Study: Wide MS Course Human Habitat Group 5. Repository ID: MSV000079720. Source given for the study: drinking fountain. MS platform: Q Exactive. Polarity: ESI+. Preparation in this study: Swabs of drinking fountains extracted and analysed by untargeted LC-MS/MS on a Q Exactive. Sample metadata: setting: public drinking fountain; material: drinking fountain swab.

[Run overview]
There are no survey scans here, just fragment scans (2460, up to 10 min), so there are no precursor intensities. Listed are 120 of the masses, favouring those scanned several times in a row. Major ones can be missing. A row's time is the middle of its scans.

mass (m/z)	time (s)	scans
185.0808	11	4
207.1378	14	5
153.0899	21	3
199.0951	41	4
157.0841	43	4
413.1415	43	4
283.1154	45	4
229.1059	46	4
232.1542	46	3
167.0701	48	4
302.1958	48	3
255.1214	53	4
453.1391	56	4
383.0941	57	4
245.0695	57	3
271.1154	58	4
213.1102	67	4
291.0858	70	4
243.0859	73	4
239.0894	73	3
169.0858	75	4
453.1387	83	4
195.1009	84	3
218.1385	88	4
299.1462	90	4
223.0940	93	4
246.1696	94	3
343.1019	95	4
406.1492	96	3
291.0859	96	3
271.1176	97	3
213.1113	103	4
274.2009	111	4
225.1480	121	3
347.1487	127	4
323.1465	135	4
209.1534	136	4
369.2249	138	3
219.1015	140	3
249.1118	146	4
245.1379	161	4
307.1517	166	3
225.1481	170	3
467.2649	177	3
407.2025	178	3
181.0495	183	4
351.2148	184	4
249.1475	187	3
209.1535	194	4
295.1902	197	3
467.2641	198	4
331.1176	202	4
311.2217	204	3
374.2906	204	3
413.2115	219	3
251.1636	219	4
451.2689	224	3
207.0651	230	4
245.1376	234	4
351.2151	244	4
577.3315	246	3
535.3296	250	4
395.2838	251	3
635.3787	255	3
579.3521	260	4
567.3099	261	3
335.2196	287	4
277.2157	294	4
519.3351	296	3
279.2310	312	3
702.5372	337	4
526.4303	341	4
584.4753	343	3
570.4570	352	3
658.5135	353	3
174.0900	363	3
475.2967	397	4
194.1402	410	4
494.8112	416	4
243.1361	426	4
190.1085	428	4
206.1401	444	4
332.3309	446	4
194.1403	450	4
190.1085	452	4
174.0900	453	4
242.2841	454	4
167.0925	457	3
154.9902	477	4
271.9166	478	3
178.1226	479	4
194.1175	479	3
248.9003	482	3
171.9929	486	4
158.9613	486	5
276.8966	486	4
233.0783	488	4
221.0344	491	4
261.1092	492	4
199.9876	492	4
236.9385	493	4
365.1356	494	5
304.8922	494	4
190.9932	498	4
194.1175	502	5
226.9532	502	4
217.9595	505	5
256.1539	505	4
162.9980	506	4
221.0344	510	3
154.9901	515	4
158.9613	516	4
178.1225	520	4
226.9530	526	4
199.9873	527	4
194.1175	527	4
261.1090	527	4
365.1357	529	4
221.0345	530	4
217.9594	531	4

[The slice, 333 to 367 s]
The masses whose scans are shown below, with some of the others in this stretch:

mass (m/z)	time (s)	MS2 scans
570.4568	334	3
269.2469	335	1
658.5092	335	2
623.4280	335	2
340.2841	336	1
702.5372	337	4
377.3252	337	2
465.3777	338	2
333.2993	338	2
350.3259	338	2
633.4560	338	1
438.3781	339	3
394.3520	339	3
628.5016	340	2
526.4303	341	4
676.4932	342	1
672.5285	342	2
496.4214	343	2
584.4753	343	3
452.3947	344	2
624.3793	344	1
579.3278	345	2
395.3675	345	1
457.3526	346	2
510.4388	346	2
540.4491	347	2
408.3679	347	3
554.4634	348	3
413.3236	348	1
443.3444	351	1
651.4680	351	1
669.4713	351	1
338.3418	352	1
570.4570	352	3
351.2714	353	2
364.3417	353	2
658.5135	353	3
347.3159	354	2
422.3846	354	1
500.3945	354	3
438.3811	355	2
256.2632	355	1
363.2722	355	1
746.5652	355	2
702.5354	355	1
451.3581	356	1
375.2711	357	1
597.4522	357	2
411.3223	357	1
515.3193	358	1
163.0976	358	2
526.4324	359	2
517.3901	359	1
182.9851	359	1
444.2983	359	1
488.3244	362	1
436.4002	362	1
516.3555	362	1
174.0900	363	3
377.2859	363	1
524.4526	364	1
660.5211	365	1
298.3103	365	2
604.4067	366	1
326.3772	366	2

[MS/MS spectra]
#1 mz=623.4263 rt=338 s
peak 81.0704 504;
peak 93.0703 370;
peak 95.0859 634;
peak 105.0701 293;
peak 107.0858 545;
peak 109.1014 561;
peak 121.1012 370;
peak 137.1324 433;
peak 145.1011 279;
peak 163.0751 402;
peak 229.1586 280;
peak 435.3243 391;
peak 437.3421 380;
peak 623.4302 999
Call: Assigned product ions: 109.1014 C8H13+, 107.0858 C8H11+, 95.0859 C7H11+. Ion formula probably C39H59O6+. Estimated probability 0.58.

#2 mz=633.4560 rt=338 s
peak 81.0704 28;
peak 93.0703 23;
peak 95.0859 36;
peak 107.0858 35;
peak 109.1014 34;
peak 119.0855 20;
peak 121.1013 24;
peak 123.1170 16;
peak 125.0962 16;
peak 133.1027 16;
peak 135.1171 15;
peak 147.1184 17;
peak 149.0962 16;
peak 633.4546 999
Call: Likely formula C32H66O10 ([M+Na]+, ion C32H66NaO10+). Estimated probability 0.86. Likely class: Organooxygen compounds. Another ion of the same compound would help confirm this.

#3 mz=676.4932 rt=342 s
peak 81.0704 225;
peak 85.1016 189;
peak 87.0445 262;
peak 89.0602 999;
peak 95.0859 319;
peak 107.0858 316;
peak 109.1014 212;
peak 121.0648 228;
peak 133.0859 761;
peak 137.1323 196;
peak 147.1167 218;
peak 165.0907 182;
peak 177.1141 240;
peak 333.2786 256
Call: Fragments with one fitting formula: 107.0858 C8H11+, 95.0859 C7H11+, 89.0602 C4H9O2+, 87.0445 C4H7O2+, 81.0704 C6H9+. Commonly read as 89.0602 (polyethylene glycol unit), though other structures fit. Tentative formulas, best first: C36H71NO8P+ 0.37. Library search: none.

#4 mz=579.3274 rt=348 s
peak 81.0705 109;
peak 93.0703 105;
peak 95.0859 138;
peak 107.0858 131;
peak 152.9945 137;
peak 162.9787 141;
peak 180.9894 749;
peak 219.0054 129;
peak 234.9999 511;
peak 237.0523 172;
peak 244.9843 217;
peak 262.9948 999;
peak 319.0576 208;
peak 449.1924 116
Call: Likely formula C28H51O10P ([M+H]+, ion C28H52O10P+). A better scan would help confirm this. Estimated probability 0.70.
Candidates for C28H51O10P [M+H]+, with the chance of each:
  CCCCOC(=O)CC(C(=O)OCCCC)P(=O)(OCCCC)C(CC(=O)OCCCC)C(=O)OCCCC (in silico) 11%
  something else 89%

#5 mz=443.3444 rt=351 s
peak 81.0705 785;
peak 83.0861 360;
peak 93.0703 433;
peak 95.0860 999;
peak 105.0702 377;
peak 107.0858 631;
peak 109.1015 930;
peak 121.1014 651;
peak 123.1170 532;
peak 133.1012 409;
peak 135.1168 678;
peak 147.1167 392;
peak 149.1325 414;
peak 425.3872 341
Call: Fragments with one fitting formula: 135.1168 C10H15+, 109.1015 C8H13+, 107.0858 C8H11+, 95.0860 C7H11+, 81.0705 C6H9+. Formula: undetermined. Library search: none.

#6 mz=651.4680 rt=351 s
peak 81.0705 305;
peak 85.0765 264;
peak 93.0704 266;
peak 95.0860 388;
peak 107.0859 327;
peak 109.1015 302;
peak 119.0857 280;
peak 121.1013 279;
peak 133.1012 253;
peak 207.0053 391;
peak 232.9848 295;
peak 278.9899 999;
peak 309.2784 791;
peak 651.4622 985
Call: Fragments with one fitting formula: 119.0857 C9H11+, 109.1015 C8H13+, 107.0859 C8H11+, 95.0860 C7H11+, 81.0705 C6H9+. Formula: undetermined. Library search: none.

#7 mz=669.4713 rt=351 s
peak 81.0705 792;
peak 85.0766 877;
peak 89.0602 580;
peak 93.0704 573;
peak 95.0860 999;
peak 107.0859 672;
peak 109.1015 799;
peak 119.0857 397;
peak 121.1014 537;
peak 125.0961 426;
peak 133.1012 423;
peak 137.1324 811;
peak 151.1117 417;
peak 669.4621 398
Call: Fragments with one fitting formula: 137.1324 C10H17+, 109.1015 C8H13+, 95.0860 C7H11+, 85.0766 C4H9N2+, 81.0705 C6H9+. Tentative formulas, best first: C36H65N2O9+ 0.08. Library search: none.

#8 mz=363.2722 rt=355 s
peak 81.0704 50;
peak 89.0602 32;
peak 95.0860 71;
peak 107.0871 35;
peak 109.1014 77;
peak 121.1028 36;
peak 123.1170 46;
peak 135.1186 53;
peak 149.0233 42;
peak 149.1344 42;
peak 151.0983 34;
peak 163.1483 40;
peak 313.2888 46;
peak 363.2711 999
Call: Fragments with one fitting formula: 163.1483 C12H19+, 123.1170 C9H15+, 109.1014 C8H13+, 95.0860 C7H11+, 81.0704 C6H9+. Formula: undetermined. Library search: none.

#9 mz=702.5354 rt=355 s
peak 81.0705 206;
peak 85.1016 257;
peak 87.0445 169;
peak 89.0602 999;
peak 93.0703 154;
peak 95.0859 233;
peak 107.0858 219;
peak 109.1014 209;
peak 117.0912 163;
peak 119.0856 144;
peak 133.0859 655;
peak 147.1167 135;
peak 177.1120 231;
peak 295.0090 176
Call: Peaks explained: 89.0602 C4H9O2+, 85.1016 C6H13+. Ion formula probably C35H76NO12+. Estimated probability 0.58.
Candidates for C35H72O12 [M+NH4]+, with the chance of each:
  CCCCCCCCCCCCCOCCOCCOCCOCCOCCOCCOCCOCCOCCOCCOCCO 10%
  something else 90%

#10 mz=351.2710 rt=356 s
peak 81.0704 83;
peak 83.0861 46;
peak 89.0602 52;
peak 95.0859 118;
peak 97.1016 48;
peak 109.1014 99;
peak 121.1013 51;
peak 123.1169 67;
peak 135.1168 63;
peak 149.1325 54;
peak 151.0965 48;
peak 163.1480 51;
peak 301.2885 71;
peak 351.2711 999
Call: Fragments with one fitting formula: 135.1168 C10H15+, 123.1169 C9H15+, 109.1014 C8H13+, 95.0859 C7H11+, 81.0704 C6H9+. Formula: undetermined. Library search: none.

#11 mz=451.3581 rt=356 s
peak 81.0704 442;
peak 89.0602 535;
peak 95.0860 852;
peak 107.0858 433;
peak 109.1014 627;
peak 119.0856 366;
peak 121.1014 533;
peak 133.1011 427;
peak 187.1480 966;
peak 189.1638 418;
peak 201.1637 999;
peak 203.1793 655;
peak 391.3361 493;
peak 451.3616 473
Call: Precursor loses C2H4O2 to 391.3361. Peaks explained: 391.3361 C29H43+, 203.1793 C15H23+, 201.1637 C15H21+, 187.1480 C14H19+, 109.1014 C8H13+, 95.0860 C7H11+. [M+H-H2O]+ of C31H48O3, probably methyl betulonate, C=C(C)C1CCC2(C(=O)OC)CCC3(C)C(CCC4C5(C)CCC(=O)C(C)(C)C5CCC43C)C12. Estimated probability 0.71.
Candidates for C31H48O3 [M+H-H2O]+, with the chance of each:
  methyl betulonate, C=C(C)C1CCC2(C(=O)OC)CCC3(C)C(CCC4C5(C)CCC(=O)C(C)(C)C5CCC43C)C12 71%
  something else 29%

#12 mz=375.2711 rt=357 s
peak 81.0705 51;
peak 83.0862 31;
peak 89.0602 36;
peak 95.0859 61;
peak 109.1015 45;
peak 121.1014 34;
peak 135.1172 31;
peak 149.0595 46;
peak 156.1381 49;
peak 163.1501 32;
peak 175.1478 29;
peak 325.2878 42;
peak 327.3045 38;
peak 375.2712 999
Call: Fragments with one fitting formula: 135.1172 C10H15+, 109.1015 C8H13+, 95.0859 C7H11+, 89.0602 C4H9O2+, 81.0705 C6H9+. Commonly read as 89.0602 (polyethylene glycol unit), though other structures fit. Formula: undetermined. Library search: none.

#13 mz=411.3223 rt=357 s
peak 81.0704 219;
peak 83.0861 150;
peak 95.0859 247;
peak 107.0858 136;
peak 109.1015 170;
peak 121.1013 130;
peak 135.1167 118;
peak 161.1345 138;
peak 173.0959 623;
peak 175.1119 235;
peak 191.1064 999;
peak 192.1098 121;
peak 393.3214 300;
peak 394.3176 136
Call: Fragments with one fitting formula: 109.1015 C8H13+, 107.0858 C8H11+, 95.0859 C7H11+, 83.0861 C6H11+, 81.0704 C6H9+. Tentative formulas, best first: C23H43N2O4+ 0.40; C26H44NaO2+ 0.09. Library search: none.

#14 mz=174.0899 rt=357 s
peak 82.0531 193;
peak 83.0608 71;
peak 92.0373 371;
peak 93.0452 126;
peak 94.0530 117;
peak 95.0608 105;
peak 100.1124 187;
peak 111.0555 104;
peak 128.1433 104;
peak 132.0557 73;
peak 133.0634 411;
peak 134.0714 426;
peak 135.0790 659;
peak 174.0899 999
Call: Fragments with one fitting formula: 95.0608 C5H7N2+. Formula: undetermined. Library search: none.

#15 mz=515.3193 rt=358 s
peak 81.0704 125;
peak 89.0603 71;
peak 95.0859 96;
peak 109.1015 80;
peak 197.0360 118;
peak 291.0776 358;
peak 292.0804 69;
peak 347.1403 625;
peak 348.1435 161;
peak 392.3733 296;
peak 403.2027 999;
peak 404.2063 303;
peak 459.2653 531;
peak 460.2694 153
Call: Fragments with one fitting formula: 109.1015 C8H13+, 95.0859 C7H11+, 89.0603 C4H9O2+, 81.0704 C6H9+. Formula: undetermined. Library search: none.

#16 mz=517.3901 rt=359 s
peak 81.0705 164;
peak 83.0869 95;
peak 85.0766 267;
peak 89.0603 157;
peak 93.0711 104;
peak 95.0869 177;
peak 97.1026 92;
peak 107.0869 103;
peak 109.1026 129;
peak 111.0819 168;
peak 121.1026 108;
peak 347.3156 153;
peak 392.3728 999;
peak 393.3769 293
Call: Fragments with one fitting formula: 89.0603 C4H9O2+, 85.0766 C4H9N2+, 81.0705 C6H9+. Commonly read as 89.0603 (polyethylene glycol unit), though other structures fit. Formula: undetermined. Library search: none.

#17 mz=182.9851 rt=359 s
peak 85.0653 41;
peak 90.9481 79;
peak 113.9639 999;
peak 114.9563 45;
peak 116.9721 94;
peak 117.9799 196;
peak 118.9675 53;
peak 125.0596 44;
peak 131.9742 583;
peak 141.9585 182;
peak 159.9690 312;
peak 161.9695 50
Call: Reads as inorganic or metal-containing ion. Estimated probability 0.80.

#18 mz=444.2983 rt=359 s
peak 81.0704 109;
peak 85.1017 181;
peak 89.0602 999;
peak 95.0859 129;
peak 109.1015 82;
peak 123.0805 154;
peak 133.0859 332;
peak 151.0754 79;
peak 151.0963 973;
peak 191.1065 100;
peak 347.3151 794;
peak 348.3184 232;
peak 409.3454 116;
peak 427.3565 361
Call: [M+NH4]+ of C20H42O7S; a weak lead is 2-[2-(2-tetradecoxyethoxy)ethoxy]ethyl hydrogen sulfate, CCCCCCCCCCCCCCOCCOCCOCCOS(=O)(=O)O or something close to it. Estimated probability 0.57.

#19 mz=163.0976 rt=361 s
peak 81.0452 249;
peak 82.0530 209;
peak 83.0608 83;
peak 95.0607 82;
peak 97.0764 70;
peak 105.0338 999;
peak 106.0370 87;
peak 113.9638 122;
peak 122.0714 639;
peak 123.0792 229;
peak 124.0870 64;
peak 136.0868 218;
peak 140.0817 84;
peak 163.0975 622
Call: Precursor loses HCN to 136.0868. Assigned product ions: 136.0868 C7H10N3+, 122.0714 C6H8N3+, 97.0764 C5H9N2+, 95.0607 C5H7N2+, 83.0608 C4H7N2+, 81.0452 C4H5N2+. Composition C8H11N4+; not identified further. Estimated probability 1.00.

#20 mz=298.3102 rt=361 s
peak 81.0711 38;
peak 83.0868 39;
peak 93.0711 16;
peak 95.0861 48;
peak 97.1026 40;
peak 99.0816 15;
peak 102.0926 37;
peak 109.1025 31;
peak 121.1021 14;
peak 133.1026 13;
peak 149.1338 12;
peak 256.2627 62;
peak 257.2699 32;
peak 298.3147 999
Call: Precursor loses C3H6 to 256.2627. Fragments with one fitting formula: 99.0816 C6H11O+, 95.0861 C7H11+. Formula: undetermined. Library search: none.

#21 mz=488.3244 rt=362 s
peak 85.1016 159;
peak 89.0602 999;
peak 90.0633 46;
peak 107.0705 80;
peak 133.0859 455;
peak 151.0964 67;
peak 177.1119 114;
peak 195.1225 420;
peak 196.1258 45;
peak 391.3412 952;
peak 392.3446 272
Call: Fragment formulas: 391.3412 C22H47O5+, 195.1225 C8H19O5+, 89.0602 C4H9O2+, 85.1016 C6H13+. Likely CCCCCCCCCCCCCCOCCOCCOCCOCCOS(=O)(=O)O or a close isomer (C22H46O8S, [M+NH4]+). Estimated probability 0.74.

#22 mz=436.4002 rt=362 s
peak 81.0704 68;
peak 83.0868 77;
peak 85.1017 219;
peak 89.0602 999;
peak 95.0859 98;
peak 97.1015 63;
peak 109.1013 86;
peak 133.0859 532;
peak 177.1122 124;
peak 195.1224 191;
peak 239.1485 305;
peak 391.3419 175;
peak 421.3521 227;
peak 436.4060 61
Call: Precursor loses C2H7N to 391.3419. Fragment formulas: 391.3419 C22H47O5+, 195.1224 C8H19O5+, 95.0859 C7H11+, 85.1017 C6H13+. Likely formula C24H50O5 ([M+NH4]+, ion C24H54NO5+). Estimated probability 0.81.
Candidates for C24H50O5 [M+NH4]+, with the chance of each:
  2-[2-[2-(2-hexadecoxyethoxy)ethoxy]ethoxy]ethanol, CCCCCCCCCCCCCCCCOCCOCCOCCOCCO 50%
  something else 50%

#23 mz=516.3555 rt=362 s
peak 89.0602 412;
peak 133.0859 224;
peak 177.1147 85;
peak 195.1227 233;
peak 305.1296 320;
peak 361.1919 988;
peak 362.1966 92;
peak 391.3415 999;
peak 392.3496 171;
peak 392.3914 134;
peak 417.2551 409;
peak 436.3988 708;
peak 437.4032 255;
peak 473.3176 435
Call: Precursor loses SO3 to 436.3988. Ion formula probably C24H54NO8S+. This spectrum alone may not be enough to confirm it.

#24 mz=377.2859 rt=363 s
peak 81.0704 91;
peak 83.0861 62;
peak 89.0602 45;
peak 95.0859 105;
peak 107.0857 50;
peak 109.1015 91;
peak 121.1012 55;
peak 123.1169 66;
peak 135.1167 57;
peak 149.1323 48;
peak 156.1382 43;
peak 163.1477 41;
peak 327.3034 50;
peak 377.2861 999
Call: Fragments with one fitting formula: 123.1169 C9H15+, 109.1015 C8H13+, 95.0859 C7H11+, 83.0861 C6H11+, 81.0704 C6H9+. Formula: undetermined. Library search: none.

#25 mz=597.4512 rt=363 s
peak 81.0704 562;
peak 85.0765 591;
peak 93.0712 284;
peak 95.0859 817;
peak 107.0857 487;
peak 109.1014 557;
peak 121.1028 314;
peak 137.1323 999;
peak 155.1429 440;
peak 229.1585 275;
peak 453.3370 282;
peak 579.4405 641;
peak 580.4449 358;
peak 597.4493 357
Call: Precursor loses H2O to 579.4405. Fragments with one fitting formula: 137.1323 C10H17+, 109.1014 C8H13+, 95.0859 C7H11+, 85.0765 C4H9N2+, 81.0704 C6H9+. Formula: undetermined. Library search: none.

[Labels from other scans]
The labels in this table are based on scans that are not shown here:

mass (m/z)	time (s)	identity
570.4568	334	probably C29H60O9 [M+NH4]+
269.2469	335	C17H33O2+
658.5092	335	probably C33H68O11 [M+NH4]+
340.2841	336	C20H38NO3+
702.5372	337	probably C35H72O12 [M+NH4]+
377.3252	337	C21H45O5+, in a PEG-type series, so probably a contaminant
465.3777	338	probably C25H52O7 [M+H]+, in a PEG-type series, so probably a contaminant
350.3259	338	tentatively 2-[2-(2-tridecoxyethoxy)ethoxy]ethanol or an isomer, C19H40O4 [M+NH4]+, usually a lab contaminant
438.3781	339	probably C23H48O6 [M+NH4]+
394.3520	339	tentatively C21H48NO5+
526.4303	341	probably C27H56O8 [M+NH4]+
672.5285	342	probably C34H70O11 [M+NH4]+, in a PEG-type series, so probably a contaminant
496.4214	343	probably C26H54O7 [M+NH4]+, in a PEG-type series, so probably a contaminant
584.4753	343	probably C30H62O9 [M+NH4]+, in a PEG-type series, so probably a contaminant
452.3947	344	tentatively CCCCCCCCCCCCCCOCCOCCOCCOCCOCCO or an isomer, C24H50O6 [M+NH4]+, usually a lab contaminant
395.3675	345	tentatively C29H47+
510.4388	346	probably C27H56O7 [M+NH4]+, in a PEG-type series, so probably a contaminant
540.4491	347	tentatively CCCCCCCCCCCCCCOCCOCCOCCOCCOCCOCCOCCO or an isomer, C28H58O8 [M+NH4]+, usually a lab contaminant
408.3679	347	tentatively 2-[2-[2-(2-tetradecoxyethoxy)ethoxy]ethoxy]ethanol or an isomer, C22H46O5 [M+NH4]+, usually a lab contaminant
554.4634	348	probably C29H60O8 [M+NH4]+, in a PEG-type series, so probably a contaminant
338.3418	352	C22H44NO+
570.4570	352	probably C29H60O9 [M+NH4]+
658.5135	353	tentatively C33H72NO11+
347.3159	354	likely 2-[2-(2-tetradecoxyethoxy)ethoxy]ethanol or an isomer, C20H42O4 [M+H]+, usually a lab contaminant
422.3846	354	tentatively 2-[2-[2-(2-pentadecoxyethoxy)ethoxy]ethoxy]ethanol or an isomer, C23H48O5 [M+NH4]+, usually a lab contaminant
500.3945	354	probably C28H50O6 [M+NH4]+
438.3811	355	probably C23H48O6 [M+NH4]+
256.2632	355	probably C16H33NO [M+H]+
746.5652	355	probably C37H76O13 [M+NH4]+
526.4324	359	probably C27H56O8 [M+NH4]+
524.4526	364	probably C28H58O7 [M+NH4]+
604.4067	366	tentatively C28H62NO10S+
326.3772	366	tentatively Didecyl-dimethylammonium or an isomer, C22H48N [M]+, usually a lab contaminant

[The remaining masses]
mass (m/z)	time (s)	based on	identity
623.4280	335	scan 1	tentatively C39H59O6+
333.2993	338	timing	probably [M+H]+ of the molecule that gives 350.3259 (tentatively 2-[2-(2-tridecoxyethoxy)ethoxy]ethanol or an isomer), usually a lab contaminant
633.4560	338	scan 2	probably C32H66O10 [M+Na]+
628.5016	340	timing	probably [M+NH4]+ of the molecule that gives 633.4560 (C32H66O10)
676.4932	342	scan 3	no label
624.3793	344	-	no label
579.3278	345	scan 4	probably C28H51O10P [M+H]+
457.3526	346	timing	probably [M+Na]+ of the molecule that gives 452.3947 (tentatively CCCCCCCCCCCCCCOCCOCCOCCOCCOCCO or an isomer), usually a lab contaminant
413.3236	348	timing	probably [M+Na]+ of the molecule that gives 408.3679 (C22H46O5), usually a lab contaminant
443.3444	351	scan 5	no label
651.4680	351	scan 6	no label
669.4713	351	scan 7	no label
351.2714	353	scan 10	no label
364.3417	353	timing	probably [M+NH4]+ of the molecule that gives 347.3159 (likely 2-[2-(2-tetradecoxyethoxy)ethoxy]ethanol or an isomer), usually a lab contaminant
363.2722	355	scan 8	no label
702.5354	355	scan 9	tentatively C35H76NO12+
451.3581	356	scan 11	likely methyl betulonate, C31H48O3 [M+H-H2O]+
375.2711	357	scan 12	no label
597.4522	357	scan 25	no label
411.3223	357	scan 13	no label
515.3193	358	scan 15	no label
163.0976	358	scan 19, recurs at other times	C8H11N4+ (perhaps background, or a peak's tail)
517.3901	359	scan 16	no label
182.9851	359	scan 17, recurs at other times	probably an inorganic or metal-containing ion (perhaps background, or a peak's tail)
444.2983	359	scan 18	tentatively 2-[2-(2-tetradecoxyethoxy)ethoxy]ethyl hydrogen sulfate or an isomer, C20H42O7S [M+NH4]+, usually a lab contaminant
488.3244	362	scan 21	likely CCCCCCCCCCCCCCOCCOCCOCCOCCOS(=O)(=O)O or an isomer, C22H46O8S [M+NH4]+, usually a lab contaminant
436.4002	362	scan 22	probably C24H50O5 [M+NH4]+
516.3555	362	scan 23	tentatively C24H54NO8S+
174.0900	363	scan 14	no label
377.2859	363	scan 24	no label
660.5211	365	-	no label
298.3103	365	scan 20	no label

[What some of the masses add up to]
- At 338 s, 2 masses probably come from one molecule, tentatively 2-[2-(2-tridecoxyethoxy)ethoxy]ethanol or an isomer (C19H40O4), usually a lab contaminant: 350.3259 [M+NH4]+ and 333.2993 [M+H]+.
- At 338 s, 2 masses probably come from one molecule, C32H66O10: 633.4560 [M+Na]+ and 628.5016 [M+NH4]+.
- At 344 s, 2 masses probably come from one molecule, tentatively CCCCCCCCCCCCCCOCCOCCOCCOCCOCCO or an isomer (C24H50O6), usually a lab contaminant: 452.3947 [M+NH4]+ and 457.3526 [M+Na]+.
- At 347 s, 2 masses probably come from one molecule, tentatively 2-[2-[2-(2-tetradecoxyethoxy)ethoxy]ethoxy]ethanol or an isomer (C22H46O5), usually a lab contaminant: 408.3679 [M+NH4]+ and 413.3236 [M+Na]+.
- At 354 s, 2 masses probably come from one molecule, likely 2-[2-(2-tetradecoxyethoxy)ethoxy]ethanol or an isomer (C20H42O4), usually a lab contaminant: 347.3159 [M+H]+ and 364.3417 [M+NH4]+.